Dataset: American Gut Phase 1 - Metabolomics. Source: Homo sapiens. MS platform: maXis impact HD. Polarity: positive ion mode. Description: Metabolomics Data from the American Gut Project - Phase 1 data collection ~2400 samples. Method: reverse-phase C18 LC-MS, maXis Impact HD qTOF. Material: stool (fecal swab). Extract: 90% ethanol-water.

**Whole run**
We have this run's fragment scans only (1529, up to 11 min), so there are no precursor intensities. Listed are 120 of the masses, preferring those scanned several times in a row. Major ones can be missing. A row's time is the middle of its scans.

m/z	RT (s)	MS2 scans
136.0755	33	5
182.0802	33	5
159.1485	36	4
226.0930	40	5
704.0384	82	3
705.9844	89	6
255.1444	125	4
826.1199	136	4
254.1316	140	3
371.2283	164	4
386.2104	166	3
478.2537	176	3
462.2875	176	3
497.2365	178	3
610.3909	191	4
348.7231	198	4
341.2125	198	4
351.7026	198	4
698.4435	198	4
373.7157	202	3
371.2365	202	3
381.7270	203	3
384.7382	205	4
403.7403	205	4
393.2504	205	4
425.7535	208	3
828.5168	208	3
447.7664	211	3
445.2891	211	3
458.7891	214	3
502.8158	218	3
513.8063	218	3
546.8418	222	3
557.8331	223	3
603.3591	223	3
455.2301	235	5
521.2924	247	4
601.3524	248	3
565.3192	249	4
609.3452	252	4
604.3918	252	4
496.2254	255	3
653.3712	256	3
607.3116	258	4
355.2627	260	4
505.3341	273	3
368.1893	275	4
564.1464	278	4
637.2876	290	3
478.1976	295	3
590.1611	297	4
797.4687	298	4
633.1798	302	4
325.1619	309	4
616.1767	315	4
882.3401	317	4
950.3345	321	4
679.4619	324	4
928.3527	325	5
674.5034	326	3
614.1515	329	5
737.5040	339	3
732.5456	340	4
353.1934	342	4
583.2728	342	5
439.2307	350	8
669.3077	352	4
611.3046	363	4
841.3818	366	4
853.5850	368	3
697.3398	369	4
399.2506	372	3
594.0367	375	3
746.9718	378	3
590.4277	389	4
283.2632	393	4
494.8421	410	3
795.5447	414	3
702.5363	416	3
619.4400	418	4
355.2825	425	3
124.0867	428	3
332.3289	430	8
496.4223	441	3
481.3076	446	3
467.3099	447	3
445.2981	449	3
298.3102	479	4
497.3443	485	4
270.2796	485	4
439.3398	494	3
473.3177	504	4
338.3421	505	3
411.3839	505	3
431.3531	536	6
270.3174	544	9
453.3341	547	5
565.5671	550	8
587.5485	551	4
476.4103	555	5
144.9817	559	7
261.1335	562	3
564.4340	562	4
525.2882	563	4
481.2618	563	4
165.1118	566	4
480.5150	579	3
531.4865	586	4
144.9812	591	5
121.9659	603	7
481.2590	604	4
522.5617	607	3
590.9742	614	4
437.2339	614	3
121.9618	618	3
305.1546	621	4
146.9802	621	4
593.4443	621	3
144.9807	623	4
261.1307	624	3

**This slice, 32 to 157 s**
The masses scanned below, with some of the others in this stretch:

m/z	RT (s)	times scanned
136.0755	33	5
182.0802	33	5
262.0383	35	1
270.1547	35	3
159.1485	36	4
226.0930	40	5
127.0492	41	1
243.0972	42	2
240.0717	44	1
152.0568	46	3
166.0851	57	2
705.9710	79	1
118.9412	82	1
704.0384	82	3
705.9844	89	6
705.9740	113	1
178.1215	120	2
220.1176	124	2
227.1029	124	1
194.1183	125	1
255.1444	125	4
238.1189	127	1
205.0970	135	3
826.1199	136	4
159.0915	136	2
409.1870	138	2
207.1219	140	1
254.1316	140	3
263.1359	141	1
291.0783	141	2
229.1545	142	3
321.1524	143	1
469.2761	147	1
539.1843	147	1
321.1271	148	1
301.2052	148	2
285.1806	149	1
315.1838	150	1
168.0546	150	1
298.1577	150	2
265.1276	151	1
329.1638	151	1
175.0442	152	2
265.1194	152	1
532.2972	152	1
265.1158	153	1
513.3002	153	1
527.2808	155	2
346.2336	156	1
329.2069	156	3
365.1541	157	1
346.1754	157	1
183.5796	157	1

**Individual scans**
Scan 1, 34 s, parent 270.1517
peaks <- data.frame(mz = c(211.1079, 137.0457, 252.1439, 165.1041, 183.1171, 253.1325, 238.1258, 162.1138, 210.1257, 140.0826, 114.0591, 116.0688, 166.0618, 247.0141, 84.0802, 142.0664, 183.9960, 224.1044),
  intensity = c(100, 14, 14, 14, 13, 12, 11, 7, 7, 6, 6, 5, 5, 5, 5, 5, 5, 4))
Precursor loses CH4O to 238.1258. Small ions: 84.0802 C5H10N+.

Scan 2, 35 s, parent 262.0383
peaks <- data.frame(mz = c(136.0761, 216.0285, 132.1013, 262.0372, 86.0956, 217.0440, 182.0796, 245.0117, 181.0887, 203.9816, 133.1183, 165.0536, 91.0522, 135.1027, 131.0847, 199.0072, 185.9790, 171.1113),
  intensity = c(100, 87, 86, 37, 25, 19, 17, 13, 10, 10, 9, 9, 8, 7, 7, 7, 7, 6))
Fragment formulas: 245.0117 C9H9O6S+, 182.0796 C9H12NO3+, 136.0761 C8H10NO+. Likely formula C9H11NO6S ([M+H]+, ion C9H12NO6S+).

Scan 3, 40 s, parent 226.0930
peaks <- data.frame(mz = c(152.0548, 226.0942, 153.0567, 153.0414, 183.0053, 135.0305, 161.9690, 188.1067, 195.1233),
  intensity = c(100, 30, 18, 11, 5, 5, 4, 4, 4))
Composition C8H12N5O3+; not identified further. A better scan would help confirm this. Some main peaks are unassigned, so the spectrum may be mixed.

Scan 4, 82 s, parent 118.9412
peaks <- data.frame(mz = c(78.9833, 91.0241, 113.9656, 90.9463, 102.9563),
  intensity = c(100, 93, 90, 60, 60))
Likely inorganic or metal-containing ion.

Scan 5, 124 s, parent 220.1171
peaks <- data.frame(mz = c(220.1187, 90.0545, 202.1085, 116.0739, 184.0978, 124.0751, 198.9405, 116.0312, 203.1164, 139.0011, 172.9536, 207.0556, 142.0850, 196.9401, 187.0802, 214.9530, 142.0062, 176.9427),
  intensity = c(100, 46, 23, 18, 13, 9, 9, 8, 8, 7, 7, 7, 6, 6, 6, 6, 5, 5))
Likely formula C9H17NO5 ([M+H]+, ion C9H18NO5+).

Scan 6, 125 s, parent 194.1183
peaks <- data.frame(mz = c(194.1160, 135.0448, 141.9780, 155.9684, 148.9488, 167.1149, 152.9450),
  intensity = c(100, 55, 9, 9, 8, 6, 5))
Composition C11H16NO2+; not identified further. A better scan would help confirm this.

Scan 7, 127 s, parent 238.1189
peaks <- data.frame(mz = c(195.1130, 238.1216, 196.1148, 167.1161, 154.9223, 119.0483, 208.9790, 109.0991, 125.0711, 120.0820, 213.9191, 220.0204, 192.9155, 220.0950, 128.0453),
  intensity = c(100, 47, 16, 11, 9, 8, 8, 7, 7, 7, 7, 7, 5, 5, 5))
Tentative formulas, best first: C11H16N3O3+, score 0.21. Precursor loses HNCO to 195.1130. Small ions: 125.0711 C6H9N2O+.

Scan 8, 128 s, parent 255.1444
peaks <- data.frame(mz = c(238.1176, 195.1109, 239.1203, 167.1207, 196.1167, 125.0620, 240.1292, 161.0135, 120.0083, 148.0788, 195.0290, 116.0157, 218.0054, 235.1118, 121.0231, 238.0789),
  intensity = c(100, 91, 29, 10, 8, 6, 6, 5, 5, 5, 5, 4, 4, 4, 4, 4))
Tentative composition C11H19N4O3+. A better scan would help confirm this.

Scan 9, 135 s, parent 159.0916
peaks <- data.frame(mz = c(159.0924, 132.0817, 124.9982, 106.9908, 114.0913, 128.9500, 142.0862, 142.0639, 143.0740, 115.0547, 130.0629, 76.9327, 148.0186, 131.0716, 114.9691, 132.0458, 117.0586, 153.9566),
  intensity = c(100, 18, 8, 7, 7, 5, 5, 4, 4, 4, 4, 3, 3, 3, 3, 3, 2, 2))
Likely formula C10H10N2 ([M+H]+, ion C10H11N2+).

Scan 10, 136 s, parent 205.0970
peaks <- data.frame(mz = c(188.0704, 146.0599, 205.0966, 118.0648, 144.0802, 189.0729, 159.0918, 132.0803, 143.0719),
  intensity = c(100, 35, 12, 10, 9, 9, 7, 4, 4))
Neutral losses: H3N (ammonia) to 188.0704. [M+H]+, C11H12N2O2, NC(Cc1c[nH]c2ccccc12)C(=O)O, Tryptophan [level 2] Ambiguous: O=C(O)CNCc1c[nH]c2ccccc12 fits too. Class: Indoles and derivatives.

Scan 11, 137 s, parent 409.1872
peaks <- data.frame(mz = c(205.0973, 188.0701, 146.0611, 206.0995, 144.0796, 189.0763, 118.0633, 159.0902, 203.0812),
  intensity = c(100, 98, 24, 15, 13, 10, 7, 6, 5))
Elutes with scan 10, and the two masses fit one molecule, C11H12N2O2, as [M+H]+ there and [2M+H]+ here. So this ion is probably C22H25N4O4+.

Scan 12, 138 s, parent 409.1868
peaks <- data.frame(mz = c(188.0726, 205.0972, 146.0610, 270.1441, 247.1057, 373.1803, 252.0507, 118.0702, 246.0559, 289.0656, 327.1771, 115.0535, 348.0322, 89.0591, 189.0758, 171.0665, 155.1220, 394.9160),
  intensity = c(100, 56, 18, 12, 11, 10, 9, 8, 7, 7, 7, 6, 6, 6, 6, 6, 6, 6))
Comes out with scan 10, and the two masses fit one molecule, C11H12N2O2, as [M+H]+ there and [2M+H]+ here. That would make the ion C22H25N4O4+.

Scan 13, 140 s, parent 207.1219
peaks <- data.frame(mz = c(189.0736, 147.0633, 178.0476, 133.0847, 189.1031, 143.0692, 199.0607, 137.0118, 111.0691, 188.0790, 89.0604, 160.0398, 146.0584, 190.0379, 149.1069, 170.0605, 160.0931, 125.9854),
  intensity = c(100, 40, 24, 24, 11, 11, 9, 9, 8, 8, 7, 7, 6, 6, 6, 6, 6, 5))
Small ions: 149.1069 C9H13N2+, 89.0604 C4H9O2+.

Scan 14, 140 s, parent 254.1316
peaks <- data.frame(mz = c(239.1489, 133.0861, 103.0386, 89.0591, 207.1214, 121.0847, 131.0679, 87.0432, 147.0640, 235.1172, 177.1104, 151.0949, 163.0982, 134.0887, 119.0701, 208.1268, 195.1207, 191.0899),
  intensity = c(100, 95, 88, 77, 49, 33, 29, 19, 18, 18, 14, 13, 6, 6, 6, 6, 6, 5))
Small ions: 121.0847 C5H13O3+.

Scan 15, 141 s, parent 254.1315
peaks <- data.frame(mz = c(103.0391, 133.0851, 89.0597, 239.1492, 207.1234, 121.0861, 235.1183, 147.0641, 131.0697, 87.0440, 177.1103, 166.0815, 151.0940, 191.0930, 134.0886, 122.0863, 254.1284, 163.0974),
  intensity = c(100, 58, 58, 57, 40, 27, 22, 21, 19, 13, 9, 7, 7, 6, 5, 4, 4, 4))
Not annotated.

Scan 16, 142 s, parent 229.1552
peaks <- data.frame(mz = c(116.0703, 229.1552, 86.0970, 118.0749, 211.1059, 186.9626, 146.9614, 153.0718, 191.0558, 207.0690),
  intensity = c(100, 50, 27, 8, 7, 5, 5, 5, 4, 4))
Peaks explained: 116.0703 C5H10NO2+, 86.0970 C5H12N+. Likely formula C11H20N2O3 ([M+H]+, ion C11H21N2O3+). Likely class: Carboxylic acids and derivatives.
Ranked candidates for C11H20N2O3 [M+H]+: 0.14 H-Ile-Pro-OH, CCC(C)C(N)C(=O)N1CCCC1C(=O)O; 0.04 Leucylproline, CC(C)CC(N)C(=O)N1CCCC1C(=O)O; 0.82 none of these

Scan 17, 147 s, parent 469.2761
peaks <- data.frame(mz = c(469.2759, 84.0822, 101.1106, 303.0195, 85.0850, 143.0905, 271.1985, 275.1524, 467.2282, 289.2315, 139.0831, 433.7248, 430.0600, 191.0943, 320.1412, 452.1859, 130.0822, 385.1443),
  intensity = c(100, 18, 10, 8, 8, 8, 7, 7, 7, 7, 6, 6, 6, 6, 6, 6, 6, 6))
Not annotated.

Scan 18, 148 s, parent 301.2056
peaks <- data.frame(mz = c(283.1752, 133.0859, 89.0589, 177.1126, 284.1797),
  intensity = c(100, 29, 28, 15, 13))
Small ions: 89.0589 C4H9O2+. Possible markers: 89.0589 (polyethylene glycol unit).

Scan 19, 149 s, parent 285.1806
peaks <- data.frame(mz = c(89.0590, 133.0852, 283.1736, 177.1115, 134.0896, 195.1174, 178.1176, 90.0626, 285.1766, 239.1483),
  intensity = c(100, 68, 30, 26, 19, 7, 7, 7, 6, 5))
Tentative formulas, best first: C14H25N2O4+, score 0.31. Small ions: 89.0590 C4H9O2+. Possible markers: 89.0590 (polyethylene glycol unit).

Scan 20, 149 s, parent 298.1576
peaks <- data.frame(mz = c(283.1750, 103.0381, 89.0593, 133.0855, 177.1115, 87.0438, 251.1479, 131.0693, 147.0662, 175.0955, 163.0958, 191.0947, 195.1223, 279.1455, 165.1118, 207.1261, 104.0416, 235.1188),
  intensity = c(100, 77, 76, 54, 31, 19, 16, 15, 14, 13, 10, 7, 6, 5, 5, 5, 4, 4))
Small ions: 89.0593 C4H9O2+, 87.0438 C4H7O2+. Possible markers: 89.0593 (polyethylene glycol unit).

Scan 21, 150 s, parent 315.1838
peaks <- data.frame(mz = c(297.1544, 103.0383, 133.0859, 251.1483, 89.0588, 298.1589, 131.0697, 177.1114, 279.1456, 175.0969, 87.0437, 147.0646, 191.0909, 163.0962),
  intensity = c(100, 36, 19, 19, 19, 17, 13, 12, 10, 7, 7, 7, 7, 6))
Reads as magnesium adduct ion (MgC15H31O3S+).

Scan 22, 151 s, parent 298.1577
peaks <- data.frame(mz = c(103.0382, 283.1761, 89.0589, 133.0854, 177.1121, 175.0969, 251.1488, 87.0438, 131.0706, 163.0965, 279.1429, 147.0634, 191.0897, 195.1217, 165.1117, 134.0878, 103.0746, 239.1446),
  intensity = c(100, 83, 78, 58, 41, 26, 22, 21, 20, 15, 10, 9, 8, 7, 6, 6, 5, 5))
Small ions: 89.0589 C4H9O2+, 87.0438 C4H7O2+. Possible markers: 89.0589 (polyethylene glycol unit).

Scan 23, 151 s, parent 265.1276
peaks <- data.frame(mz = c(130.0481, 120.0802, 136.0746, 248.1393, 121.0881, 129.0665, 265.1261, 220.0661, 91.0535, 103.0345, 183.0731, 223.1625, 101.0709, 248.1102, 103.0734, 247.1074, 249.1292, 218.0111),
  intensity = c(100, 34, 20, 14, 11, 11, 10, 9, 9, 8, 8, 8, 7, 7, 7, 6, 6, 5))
Small ions: 120.0802 C8H10N+, 101.0709 C4H9N2O+. Possible markers: 120.0802 (phenylalanine immonium).

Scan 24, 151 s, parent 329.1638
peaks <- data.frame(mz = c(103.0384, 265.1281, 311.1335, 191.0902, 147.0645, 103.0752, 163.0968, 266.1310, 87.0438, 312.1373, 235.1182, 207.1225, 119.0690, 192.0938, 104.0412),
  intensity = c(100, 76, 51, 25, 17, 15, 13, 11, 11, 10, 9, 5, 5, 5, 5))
Small ions: 119.0690 C5H11O3+, 103.0384 C4H7O3+, 87.0438 C4H7O2+.

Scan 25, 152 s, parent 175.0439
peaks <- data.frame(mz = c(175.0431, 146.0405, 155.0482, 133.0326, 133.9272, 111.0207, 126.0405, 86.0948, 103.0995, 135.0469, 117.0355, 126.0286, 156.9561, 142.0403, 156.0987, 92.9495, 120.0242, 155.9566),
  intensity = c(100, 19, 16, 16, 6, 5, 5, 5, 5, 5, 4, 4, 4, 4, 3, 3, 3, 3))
Precursor loses C2H2O to 133.0326.

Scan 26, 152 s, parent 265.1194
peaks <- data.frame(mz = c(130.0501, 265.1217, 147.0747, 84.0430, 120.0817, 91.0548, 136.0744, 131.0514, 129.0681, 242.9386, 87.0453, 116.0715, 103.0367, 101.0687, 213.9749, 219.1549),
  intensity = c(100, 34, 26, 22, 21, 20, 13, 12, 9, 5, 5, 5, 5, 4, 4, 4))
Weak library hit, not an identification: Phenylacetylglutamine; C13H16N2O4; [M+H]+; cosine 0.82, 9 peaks. Tentative formulas, best first: C13H17N2O4+, score 0.12. Small ions: 130.0501 C5H8NO3+, 91.0548 C7H7+. Possible markers: 91.0548 (benzyl or tropylium).

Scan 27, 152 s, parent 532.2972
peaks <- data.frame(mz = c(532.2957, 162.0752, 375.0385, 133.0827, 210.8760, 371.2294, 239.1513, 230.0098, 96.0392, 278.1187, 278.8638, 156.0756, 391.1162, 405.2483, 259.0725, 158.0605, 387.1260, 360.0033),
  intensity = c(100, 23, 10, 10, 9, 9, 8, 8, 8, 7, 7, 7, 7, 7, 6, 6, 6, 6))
Small ions: 156.0756 C6H10N3O2+.

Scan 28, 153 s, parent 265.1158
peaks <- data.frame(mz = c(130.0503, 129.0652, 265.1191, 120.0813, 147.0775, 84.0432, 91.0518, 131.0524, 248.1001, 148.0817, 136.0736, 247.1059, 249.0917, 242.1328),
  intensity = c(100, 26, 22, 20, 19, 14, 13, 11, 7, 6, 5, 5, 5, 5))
Tentative composition C11H18N2NaO4+. Another ion of the same compound would help confirm this.

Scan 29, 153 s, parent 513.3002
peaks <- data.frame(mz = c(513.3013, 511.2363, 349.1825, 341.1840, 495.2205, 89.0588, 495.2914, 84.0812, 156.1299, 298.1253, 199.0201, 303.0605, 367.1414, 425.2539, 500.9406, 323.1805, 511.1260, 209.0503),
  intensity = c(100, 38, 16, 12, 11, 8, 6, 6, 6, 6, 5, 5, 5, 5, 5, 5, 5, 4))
Small ions: 89.0588 C4H9O2+, 84.0812 C5H10N+. Possible markers: 89.0588 (polyethylene glycol unit), 84.0812 (lysine or pipecolate immonium).

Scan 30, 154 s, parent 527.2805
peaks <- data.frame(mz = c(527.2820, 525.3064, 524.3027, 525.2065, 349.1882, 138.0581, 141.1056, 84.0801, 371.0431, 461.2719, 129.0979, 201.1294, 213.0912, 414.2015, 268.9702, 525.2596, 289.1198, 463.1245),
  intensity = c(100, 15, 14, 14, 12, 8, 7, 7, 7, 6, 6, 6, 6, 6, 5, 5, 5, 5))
Small ions: 84.0801 C5H10N+. Possible markers: 84.0801 (lysine or pipecolate immonium).

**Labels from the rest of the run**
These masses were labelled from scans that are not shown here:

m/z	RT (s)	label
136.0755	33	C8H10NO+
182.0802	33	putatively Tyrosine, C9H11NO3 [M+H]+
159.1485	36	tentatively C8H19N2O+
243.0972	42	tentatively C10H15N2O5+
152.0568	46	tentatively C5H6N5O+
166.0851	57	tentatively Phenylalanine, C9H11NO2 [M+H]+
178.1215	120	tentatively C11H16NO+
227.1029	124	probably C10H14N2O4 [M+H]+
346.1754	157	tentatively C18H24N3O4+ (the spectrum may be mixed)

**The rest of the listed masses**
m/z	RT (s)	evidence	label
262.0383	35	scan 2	probably C9H11NO6S [M+H]+
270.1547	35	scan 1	no label
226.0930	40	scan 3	probably C8H12N5O3+ (the spectrum may be mixed)
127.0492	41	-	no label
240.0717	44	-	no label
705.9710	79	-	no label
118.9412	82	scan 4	probably an inorganic or metal-containing ion
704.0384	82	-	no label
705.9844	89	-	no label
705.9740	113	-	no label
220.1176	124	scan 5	probably C9H17NO5 [M+H]+
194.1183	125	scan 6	probably C11H16NO2+
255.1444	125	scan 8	tentatively C11H19N4O3+
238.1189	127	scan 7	no label
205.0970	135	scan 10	putatively Tryptophan or an isomer, C11H12N2O2 [M+H]+
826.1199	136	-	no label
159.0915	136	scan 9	probably C10H10N2 [M+H]+
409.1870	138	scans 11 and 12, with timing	probably [2M+H]+ of the molecule that gives 205.0970 (putatively Tryptophan or an isomer)
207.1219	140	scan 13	no label
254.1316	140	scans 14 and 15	no label
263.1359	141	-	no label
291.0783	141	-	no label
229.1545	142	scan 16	probably C11H20N2O3 [M+H]+
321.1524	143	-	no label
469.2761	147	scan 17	no label
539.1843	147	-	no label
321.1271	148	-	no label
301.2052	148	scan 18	no label
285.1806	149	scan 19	no label
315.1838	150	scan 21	probably a magnesium adduct ion
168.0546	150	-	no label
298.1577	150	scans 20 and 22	no label
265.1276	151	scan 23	no label
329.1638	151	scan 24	no label
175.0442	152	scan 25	no label
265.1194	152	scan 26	no label
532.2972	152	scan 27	no label
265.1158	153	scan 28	tentatively C11H18N2NaO4+
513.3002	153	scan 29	no label
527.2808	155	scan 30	no label
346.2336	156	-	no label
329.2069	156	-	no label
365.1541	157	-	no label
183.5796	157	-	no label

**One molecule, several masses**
- At 135 s, 2 masses probably come from one molecule, putatively Tryptophan or an isomer (C11H12N2O2): 205.0970 [M+H]+ and 409.1870 [2M+H]+.